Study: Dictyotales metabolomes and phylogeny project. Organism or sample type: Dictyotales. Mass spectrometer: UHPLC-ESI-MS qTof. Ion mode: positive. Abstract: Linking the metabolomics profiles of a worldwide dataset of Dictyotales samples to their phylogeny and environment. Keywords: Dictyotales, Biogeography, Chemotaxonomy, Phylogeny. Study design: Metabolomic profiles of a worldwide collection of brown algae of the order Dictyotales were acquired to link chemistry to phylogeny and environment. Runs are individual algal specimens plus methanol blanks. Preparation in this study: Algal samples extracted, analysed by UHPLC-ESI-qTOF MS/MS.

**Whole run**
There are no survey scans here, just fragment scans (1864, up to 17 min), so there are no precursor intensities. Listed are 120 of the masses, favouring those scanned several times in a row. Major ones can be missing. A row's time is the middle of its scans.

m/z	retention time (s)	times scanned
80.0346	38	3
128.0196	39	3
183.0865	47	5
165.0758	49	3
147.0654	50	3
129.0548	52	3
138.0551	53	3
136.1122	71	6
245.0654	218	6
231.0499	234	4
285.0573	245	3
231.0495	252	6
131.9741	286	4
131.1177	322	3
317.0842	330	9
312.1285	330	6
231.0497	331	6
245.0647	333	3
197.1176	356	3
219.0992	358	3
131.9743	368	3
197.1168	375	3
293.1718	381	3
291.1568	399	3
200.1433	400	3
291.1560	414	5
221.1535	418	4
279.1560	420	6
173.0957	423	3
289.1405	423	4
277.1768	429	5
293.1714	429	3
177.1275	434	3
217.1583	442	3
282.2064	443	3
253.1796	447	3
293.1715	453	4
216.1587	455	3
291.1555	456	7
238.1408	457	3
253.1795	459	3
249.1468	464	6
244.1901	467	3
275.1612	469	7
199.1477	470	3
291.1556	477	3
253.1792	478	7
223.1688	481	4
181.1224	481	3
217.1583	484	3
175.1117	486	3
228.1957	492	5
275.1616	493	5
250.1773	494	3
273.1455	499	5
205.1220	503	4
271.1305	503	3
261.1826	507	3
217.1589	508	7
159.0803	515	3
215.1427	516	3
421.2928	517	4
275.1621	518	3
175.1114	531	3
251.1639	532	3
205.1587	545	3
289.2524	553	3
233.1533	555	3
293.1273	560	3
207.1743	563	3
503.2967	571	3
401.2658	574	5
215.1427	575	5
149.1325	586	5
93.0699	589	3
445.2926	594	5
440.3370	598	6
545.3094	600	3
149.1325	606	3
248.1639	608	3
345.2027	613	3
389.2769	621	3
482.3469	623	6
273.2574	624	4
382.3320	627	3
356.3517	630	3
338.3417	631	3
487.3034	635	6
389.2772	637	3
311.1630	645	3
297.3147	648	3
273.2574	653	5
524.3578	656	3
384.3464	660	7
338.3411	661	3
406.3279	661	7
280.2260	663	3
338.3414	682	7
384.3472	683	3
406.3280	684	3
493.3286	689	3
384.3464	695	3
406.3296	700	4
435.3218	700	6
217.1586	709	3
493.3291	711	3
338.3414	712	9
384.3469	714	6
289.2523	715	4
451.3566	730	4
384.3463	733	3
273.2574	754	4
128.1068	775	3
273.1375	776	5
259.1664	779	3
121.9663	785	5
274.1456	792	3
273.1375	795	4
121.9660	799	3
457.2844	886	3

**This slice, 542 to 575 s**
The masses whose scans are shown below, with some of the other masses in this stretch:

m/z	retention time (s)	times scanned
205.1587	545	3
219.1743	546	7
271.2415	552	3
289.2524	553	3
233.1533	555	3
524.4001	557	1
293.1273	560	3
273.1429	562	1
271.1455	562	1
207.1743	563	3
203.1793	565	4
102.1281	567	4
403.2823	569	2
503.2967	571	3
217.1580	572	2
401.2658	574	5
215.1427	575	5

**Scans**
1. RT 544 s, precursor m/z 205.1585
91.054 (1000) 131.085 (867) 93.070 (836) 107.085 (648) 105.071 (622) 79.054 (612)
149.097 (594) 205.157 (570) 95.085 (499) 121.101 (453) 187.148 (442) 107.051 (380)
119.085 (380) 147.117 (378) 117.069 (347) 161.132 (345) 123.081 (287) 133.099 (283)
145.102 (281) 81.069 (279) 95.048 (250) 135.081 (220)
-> Composition C14H21O+; not identified further.
Assigned peaks:
79.054 = C6H7+
81.069 = C6H9+
91.054 = C7H7+
93.070 = C7H9+
95.085 = C7H11+
105.071 = C8H9+
107.085 = C8H11+ (loss of C6H10O)
117.069 = C9H9+ (loss of C5H12O)
119.085 = C9H11+ (loss of C5H10O)
121.101 = C9H13+ (loss of C5H8O)
131.085 = C10H11+ (loss of C4H10O)
135.081 = C9H11O+ (loss of C5H10)
145.102 = C11H13+ (loss of C3H8O)
147.117 = C11H15+ (loss of C3H6O)
149.097 = C10H13O+ (loss of C4H8)
161.132 = C12H17+ (loss of C2H4O)
187.148 = C14H19+ (loss of H2O)
205.157 = C14H21O+ (precursor)

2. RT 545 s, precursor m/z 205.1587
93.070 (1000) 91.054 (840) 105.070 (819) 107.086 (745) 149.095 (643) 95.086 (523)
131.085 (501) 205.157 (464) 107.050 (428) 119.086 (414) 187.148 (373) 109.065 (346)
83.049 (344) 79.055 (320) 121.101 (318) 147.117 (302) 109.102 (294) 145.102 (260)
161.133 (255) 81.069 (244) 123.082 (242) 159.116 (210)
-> Composition C14H21O+; not identified further.
Assigned peaks:
79.055 = C6H7+
81.069 = C6H9+
83.049 = C5H7O+
91.054 = C7H7+
93.070 = C7H9+
95.086 = C7H11+
105.070 = C8H9+
107.050 = C7H7O+ (loss of C7H14)
107.086 = C8H11+ (loss of C6H10O)
109.065 = C7H9O+ (loss of C7H12)
109.102 = C8H13+ (loss of C6H8O)
119.086 = C9H11+ (loss of C5H10O)
121.101 = C9H13+ (loss of C5H8O)
131.085 = C10H11+ (loss of C4H10O)
147.117 = C11H15+ (loss of C3H6O)
149.095 = C10H13O+ (loss of C4H8)
159.116 = C12H15+ (loss of C2H6O)
161.133 = C12H17+ (loss of C2H4O)
187.148 = C14H19+ (loss of H2O)
205.157 = C14H21O+ (precursor)

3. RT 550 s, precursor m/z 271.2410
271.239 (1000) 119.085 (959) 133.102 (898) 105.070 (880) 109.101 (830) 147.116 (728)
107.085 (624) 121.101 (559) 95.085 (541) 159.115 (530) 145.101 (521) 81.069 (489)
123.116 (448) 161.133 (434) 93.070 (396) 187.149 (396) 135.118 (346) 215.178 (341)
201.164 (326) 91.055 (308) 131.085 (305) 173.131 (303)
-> Precursor loses C4H8 to 215.178. Fragments with one fitting formula: 145.101 C11H13+, 131.085 C10H11+, 123.116 C9H15+, 121.101 C9H13+, 119.085 C9H11+, 109.101 C8H13+, 107.085 C8H11+, 105.070 C8H9+, 95.085 C7H11+, 93.070 C7H9+, 91.055 C7H7+, 81.069 C6H9+. Possible markers: 91.055 (benzyl or tropylium). No formula scored well. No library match.

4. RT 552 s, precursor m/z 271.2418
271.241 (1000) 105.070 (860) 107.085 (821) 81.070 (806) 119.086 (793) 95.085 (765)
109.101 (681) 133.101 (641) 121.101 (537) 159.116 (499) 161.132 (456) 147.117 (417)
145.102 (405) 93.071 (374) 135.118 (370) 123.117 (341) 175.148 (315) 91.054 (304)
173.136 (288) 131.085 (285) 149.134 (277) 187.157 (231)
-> Composition C20H31+; not identified further.
Assigned peaks:
81.070 = C6H9+
91.054 = C7H7+
93.071 = C7H9+
95.085 = C7H11+
105.070 = C8H9+
107.085 = C8H11+
109.101 = C8H13+
119.086 = C9H11+
121.101 = C9H13+
123.117 = C9H15+
131.085 = C10H11+
133.101 = C10H13+
145.102 = C11H13+
147.117 = C11H15+
159.116 = C12H15+
161.132 = C12H17+
175.148 = C13H19+ (loss of C7H12)
271.241 = C20H31+ (precursor)

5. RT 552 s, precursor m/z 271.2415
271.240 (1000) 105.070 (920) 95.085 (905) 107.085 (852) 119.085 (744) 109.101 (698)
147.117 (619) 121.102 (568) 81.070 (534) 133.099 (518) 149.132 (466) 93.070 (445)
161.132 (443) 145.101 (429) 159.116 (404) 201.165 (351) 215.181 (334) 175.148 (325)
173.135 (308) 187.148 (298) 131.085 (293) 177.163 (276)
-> Composition C20H31+; not identified further.
Assigned peaks:
81.070 = C6H9+
93.070 = C7H9+
95.085 = C7H11+
105.070 = C8H9+
107.085 = C8H11+
109.101 = C8H13+
119.085 = C9H11+
121.102 = C9H13+
131.085 = C10H11+
145.101 = C11H13+
147.117 = C11H15+
149.132 = C11H17+
159.116 = C12H15+
161.132 = C12H17+
175.148 = C13H19+ (loss of C7H12)
177.163 = C13H21+ (loss of C7H10)
187.148 = C14H19+ (loss of C6H12)
271.240 = C20H31+ (precursor)

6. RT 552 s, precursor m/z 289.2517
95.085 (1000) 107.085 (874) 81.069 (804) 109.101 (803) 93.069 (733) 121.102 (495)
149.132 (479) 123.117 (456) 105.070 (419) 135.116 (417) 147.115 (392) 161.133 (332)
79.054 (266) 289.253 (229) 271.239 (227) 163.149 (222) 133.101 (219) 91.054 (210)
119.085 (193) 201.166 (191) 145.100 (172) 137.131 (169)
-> Composition C20H33O+; not identified further.
Assigned peaks:
79.054 = C6H7+
81.069 = C6H9+
91.054 = C7H7+
93.069 = C7H9+
95.085 = C7H11+
105.070 = C8H9+
107.085 = C8H11+
109.101 = C8H13+
119.085 = C9H11+
121.102 = C9H13+
123.117 = C9H15+
133.101 = C10H13+
135.116 = C10H15+
145.100 = C11H13+
149.132 = C11H17+
161.133 = C12H17+
289.253 = C20H33O+ (precursor)

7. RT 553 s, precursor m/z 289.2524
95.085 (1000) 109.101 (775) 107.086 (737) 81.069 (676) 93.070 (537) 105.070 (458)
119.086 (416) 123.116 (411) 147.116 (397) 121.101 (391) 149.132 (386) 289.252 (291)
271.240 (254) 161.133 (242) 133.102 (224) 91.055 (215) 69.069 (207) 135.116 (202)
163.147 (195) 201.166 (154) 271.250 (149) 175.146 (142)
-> Composition C20H33O+; not identified further.
Assigned peaks:
69.069 = C5H9+
81.069 = C6H9+
91.055 = C7H7+
93.070 = C7H9+
95.085 = C7H11+
105.070 = C8H9+
107.086 = C8H11+
109.101 = C8H13+
119.086 = C9H11+
121.101 = C9H13+
123.116 = C9H15+
133.102 = C10H13+
135.116 = C10H15+
147.116 = C11H15+
149.132 = C11H17+
161.133 = C12H17+
163.147 = C12H19+
289.252 = C20H33O+ (precursor)

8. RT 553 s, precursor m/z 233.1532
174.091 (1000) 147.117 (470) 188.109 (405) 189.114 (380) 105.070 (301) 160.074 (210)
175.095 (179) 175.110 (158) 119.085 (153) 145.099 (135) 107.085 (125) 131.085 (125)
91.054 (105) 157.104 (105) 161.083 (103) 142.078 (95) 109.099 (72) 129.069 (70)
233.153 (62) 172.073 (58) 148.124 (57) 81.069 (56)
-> Composition C15H21O2+; not identified further.

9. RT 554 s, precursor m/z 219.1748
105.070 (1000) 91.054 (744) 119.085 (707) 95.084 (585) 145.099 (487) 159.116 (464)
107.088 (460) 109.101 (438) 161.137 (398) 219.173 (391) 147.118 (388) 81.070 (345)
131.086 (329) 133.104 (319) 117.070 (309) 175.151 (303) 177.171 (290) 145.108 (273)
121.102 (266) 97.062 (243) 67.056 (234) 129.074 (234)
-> Fragments with one fitting formula: 131.086 C10H11+, 119.085 C9H11+, 117.070 C9H9+, 109.101 C8H13+, 91.054 C7H7+, 81.070 C6H9+. Possible markers: 91.054 (benzyl or tropylium). No formula scored well. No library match.

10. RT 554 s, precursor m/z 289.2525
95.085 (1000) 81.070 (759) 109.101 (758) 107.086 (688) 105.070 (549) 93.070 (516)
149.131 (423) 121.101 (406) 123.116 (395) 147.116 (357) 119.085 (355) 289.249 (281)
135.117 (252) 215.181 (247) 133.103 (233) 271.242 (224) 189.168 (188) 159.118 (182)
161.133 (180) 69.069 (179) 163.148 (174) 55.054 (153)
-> Composition C20H33O+; not identified further.
Assigned peaks:
55.054 = C4H7+
69.069 = C5H9+
81.070 = C6H9+
93.070 = C7H9+
95.085 = C7H11+
105.070 = C8H9+
107.086 = C8H11+
109.101 = C8H13+
119.085 = C9H11+
121.101 = C9H13+
123.116 = C9H15+
135.117 = C10H15+
147.116 = C11H15+
163.148 = C12H19+
271.242 = C20H31+ (loss of H2O)
289.249 = C20H33O+ (precursor)

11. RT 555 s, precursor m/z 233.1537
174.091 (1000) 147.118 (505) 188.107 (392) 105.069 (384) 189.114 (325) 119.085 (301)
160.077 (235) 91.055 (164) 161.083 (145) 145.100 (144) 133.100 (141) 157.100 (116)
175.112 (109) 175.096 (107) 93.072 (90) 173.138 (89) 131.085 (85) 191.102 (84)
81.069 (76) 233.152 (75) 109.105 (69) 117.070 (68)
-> Fragments with one fitting formula: 131.085 C10H11+, 119.085 C9H11+, 117.070 C9H9+, 105.069 C8H9+, 91.055 C7H7+. Possible markers: 91.055 (benzyl or tropylium). No formula scored well. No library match.

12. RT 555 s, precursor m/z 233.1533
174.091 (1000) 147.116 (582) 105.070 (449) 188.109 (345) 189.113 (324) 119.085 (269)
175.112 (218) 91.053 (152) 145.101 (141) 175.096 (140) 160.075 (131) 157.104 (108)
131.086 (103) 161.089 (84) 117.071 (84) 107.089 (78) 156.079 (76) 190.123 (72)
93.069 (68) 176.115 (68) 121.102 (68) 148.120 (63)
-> Composition C15H21O2+; not identified further.

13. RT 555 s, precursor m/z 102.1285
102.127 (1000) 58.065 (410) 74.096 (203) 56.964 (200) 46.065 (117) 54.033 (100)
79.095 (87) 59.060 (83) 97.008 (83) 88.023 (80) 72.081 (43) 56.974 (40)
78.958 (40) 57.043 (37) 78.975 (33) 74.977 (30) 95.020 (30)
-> Fragments with one fitting formula: 74.096 C4H12N+, 72.081 C4H10N+, 58.065 C3H8N+, 46.065 C2H8N+. No formula scored well. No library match.

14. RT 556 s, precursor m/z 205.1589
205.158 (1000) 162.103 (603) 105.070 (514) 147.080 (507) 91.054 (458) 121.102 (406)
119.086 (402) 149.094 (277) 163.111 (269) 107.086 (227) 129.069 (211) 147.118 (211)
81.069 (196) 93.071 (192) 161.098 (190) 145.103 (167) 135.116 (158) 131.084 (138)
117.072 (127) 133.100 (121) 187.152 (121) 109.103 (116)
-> Tentative composition C14H21O+. This scan alone may not settle the call.

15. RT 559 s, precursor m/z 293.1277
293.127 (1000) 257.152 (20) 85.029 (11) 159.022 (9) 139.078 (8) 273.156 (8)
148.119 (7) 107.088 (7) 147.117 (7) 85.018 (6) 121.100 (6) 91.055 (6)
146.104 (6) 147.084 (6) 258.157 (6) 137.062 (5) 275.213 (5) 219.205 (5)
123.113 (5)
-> Precursor loses HCl to 257.152. Fragments with one fitting formula: 147.117 C11H15+. No formula scored well. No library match.

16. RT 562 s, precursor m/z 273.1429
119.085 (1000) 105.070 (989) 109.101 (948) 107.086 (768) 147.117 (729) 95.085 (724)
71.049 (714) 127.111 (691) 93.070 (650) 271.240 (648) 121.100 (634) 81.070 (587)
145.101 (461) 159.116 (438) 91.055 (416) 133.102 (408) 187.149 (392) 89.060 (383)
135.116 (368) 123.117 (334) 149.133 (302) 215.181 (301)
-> Fragments with one fitting formula: 147.117 C11H15+, 145.101 C11H13+, 119.085 C9H11+, 109.101 C8H13+, 107.086 C8H11+, 105.070 C8H9+, 95.085 C7H11+, 93.070 C7H9+, 89.060 C4H9O2+, 81.070 C6H9+, 71.049 C4H7O+. Possible markers: 89.060 (polyethylene glycol unit). Formula candidates: C12H21N2O5+ 0.10. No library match.

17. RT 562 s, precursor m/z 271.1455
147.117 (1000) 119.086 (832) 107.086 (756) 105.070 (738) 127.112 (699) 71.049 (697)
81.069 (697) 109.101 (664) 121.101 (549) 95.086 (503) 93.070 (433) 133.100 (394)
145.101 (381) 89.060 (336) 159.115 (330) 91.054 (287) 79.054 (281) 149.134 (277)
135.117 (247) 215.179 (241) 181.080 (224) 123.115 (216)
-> Fragments with one fitting formula: 147.117 C11H15+, 145.101 C11H13+, 135.117 C10H15+, 127.112 C8H15O+, 121.101 C9H13+, 119.086 C9H11+, 109.101 C8H13+, 107.086 C8H11+, 105.070 C8H9+, 95.086 C7H11+, 93.070 C7H9+, 91.054 C7H7+, 89.060 C4H9O2+, 81.069 C6H9+, 79.054 C6H7+, 71.049 C4H7O+. Possible markers: 91.054 (benzyl or tropylium), 89.060 (polyethylene glycol unit). No formula scored well. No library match.

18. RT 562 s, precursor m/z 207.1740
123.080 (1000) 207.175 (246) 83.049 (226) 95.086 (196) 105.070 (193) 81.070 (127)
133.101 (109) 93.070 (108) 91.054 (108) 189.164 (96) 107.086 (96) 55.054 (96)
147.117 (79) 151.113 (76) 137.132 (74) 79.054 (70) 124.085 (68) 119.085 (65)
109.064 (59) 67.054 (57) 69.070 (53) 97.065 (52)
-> Composition C14H23O+; not identified further.
Assigned peaks:
55.054 = C4H7+
67.054 = C5H7+
69.070 = C5H9+
79.054 = C6H7+
81.070 = C6H9+
83.049 = C5H7O+
91.054 = C7H7+
93.070 = C7H9+
95.086 = C7H11+
97.065 = C6H9O+
105.070 = C8H9+
107.086 = C8H11+
109.064 = C7H9O+ (loss of C7H14)
119.085 = C9H11+ (loss of C5H12O)
123.080 = C8H11O+ (loss of C6H12)
133.101 = C10H13+ (loss of C4H10O)
137.132 = C10H17+ (loss of C4H6O)
147.117 = C11H15+ (loss of C3H8O)
151.113 = C10H15O+ (loss of C4H8)
189.164 = C14H21+ (loss of H2O)
207.175 = C14H23O+ (precursor)

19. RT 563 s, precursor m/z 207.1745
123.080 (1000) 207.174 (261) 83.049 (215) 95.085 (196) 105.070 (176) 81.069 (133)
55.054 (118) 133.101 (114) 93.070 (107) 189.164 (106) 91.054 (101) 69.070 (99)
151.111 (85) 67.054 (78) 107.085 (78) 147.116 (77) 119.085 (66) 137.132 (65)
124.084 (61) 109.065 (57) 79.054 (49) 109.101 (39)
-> Composition C14H23O+; not identified further.
Assigned peaks:
55.054 = C4H7+
67.054 = C5H7+
69.070 = C5H9+
79.054 = C6H7+
81.069 = C6H9+
83.049 = C5H7O+
91.054 = C7H7+
93.070 = C7H9+
95.085 = C7H11+
105.070 = C8H9+
107.085 = C8H11+
109.065 = C7H9O+ (loss of C7H14)
119.085 = C9H11+ (loss of C5H12O)
123.080 = C8H11O+ (loss of C6H12)
133.101 = C10H13+ (loss of C4H10O)
137.132 = C10H17+ (loss of C4H6O)
147.116 = C11H15+ (loss of C3H8O)
151.111 = C10H15O+ (loss of C4H8)
189.164 = C14H21+ (loss of H2O)
207.174 = C14H23O+ (precursor)

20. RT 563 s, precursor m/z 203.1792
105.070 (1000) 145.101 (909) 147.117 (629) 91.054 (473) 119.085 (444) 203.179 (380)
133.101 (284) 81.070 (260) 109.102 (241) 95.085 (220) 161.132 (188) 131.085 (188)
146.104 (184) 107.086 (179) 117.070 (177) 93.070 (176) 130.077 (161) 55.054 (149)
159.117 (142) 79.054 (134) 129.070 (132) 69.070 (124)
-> Composition C15H23+; not identified further.
Assigned peaks:
55.054 = C4H7+
69.070 = C5H9+
79.054 = C6H7+
81.070 = C6H9+
91.054 = C7H7+
93.070 = C7H9+
95.085 = C7H11+
105.070 = C8H9+ (loss of C7H14)
107.086 = C8H11+ (loss of C7H12)
109.102 = C8H13+ (loss of C7H10)
117.070 = C9H9+ (loss of C6H14)
119.085 = C9H11+ (loss of C6H12)
131.085 = C10H11+ (loss of C5H12)
133.101 = C10H13+ (loss of C5H10)
145.101 = C11H13+ (loss of C4H10)
147.117 = C11H15+ (loss of C4H8)
159.117 = C12H15+ (loss of C3H8)
161.132 = C12H17+ (loss of C3H6)
203.179 = C15H23+ (precursor)

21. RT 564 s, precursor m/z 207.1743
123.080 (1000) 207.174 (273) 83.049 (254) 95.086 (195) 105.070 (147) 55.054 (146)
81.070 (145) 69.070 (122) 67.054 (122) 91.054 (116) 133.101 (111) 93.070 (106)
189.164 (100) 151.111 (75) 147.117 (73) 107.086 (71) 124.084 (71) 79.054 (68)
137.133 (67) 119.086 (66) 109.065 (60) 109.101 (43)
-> Composition C14H23O+; not identified further.
Assigned peaks:
55.054 = C4H7+
67.054 = C5H7+
69.070 = C5H9+
79.054 = C6H7+
81.070 = C6H9+
83.049 = C5H7O+
91.054 = C7H7+
93.070 = C7H9+
95.086 = C7H11+
105.070 = C8H9+
107.086 = C8H11+
109.065 = C7H9O+ (loss of C7H14)
109.101 = C8H13+ (loss of C6H10O)
119.086 = C9H11+ (loss of C5H12O)
123.080 = C8H11O+ (loss of C6H12)
133.101 = C10H13+ (loss of C4H10O)
137.133 = C10H17+ (loss of C4H6O)
147.117 = C11H15+ (loss of C3H8O)
151.111 = C10H15O+ (loss of C4H8)
189.164 = C14H21+ (loss of H2O)
207.174 = C14H23O+ (precursor)

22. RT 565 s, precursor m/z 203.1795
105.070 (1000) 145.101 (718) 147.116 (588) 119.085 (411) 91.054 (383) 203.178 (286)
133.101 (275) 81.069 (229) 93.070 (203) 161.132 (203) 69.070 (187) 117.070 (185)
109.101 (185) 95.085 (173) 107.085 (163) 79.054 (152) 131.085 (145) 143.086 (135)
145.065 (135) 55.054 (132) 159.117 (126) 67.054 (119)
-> Composition C15H23+; not identified further.
Assigned peaks:
55.054 = C4H7+
67.054 = C5H7+
69.070 = C5H9+
79.054 = C6H7+
81.069 = C6H9+
91.054 = C7H7+
93.070 = C7H9+
95.085 = C7H11+
105.070 = C8H9+ (loss of C7H14)
107.085 = C8H11+ (loss of C7H12)
109.101 = C8H13+ (loss of C7H10)
117.070 = C9H9+ (loss of C6H14)
119.085 = C9H11+ (loss of C6H12)
131.085 = C10H11+ (loss of C5H12)
133.101 = C10H13+ (loss of C5H10)
145.101 = C11H13+ (loss of C4H10)
147.116 = C11H15+ (loss of C4H8)
159.117 = C12H15+ (loss of C3H8)
161.132 = C12H17+ (loss of C3H6)
203.178 = C15H23+ (precursor)

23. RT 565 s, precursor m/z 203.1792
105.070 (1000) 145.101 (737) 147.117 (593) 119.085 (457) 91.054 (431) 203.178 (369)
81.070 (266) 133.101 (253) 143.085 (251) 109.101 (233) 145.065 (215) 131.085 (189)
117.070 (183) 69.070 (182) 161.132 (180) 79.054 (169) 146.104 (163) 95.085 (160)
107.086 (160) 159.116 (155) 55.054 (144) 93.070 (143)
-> Composition C15H23+; not identified further.
Assigned peaks:
55.054 = C4H7+
69.070 = C5H9+
79.054 = C6H7+
81.070 = C6H9+
91.054 = C7H7+
93.070 = C7H9+
95.085 = C7H11+
105.070 = C8H9+ (loss of C7H14)
107.086 = C8H11+ (loss of C7H12)
109.101 = C8H13+ (loss of C7H10)
117.070 = C9H9+ (loss of C6H14)
119.085 = C9H11+ (loss of C6H12)
131.085 = C10H11+ (loss of C5H12)
133.101 = C10H13+ (loss of C5H10)
145.101 = C11H13+ (loss of C4H10)
147.117 = C11H15+ (loss of C4H8)
159.116 = C12H15+ (loss of C3H8)
161.132 = C12H17+ (loss of C3H6)
203.178 = C15H23+ (precursor)

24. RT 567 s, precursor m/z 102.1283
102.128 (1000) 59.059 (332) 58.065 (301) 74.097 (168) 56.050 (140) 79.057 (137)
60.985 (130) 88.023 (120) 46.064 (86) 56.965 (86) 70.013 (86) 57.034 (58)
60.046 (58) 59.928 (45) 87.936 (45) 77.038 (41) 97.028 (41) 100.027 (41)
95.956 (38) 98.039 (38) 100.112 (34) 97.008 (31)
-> Precursor loses C2H4 to 74.097. Fragments with one fitting formula: 100.112 C6H14N+, 58.065 C3H8N+. No formula scored well. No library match.

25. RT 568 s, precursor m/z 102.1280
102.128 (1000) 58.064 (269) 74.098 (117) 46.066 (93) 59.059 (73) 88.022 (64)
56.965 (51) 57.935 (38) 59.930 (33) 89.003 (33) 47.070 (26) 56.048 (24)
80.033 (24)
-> Precursor loses C2H4 to 74.098, C4H8 to 46.066. No formula scored well. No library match.

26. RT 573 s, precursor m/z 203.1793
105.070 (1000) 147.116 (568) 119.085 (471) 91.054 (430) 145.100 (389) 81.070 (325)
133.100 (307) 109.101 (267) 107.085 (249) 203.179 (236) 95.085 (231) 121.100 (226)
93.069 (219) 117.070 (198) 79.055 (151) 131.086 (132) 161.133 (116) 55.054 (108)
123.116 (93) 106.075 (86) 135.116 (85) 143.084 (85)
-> Composition C15H23+; not identified further.
Assigned peaks:
55.054 = C4H7+
79.055 = C6H7+
81.070 = C6H9+
91.054 = C7H7+
93.069 = C7H9+
95.085 = C7H11+
105.070 = C8H9+ (loss of C7H14)
107.085 = C8H11+ (loss of C7H12)
109.101 = C8H13+ (loss of C7H10)
117.070 = C9H9+ (loss of C6H14)
119.085 = C9H11+ (loss of C6H12)
121.100 = C9H13+ (loss of C6H10)
123.116 = C9H15+ (loss of C6H8)
131.086 = C10H11+ (loss of C5H12)
133.100 = C10H13+ (loss of C5H10)
135.116 = C10H15+ (loss of C5H8)
145.100 = C11H13+ (loss of C4H10)
147.116 = C11H15+ (loss of C4H8)
161.133 = C12H17+ (loss of C3H6)
203.179 = C15H23+ (precursor)

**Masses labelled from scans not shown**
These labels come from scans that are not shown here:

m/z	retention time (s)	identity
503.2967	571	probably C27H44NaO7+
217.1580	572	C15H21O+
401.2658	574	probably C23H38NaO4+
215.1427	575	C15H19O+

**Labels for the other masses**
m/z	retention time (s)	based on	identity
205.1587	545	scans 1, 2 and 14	C14H21O+
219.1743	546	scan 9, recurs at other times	unassigned (perhaps background, or a peak's tail)
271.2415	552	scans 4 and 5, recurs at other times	C20H31+ (perhaps background, or a peak's tail)
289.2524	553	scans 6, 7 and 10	C20H33O+
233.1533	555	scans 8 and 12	probably C15H21O2+
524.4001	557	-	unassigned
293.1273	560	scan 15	unassigned
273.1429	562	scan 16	unassigned
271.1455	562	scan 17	unassigned
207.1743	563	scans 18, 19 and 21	C14H23O+
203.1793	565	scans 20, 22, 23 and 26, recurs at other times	C15H23+ (perhaps background, or a peak's tail)
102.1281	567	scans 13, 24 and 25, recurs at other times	unassigned (perhaps background, or a peak's tail)
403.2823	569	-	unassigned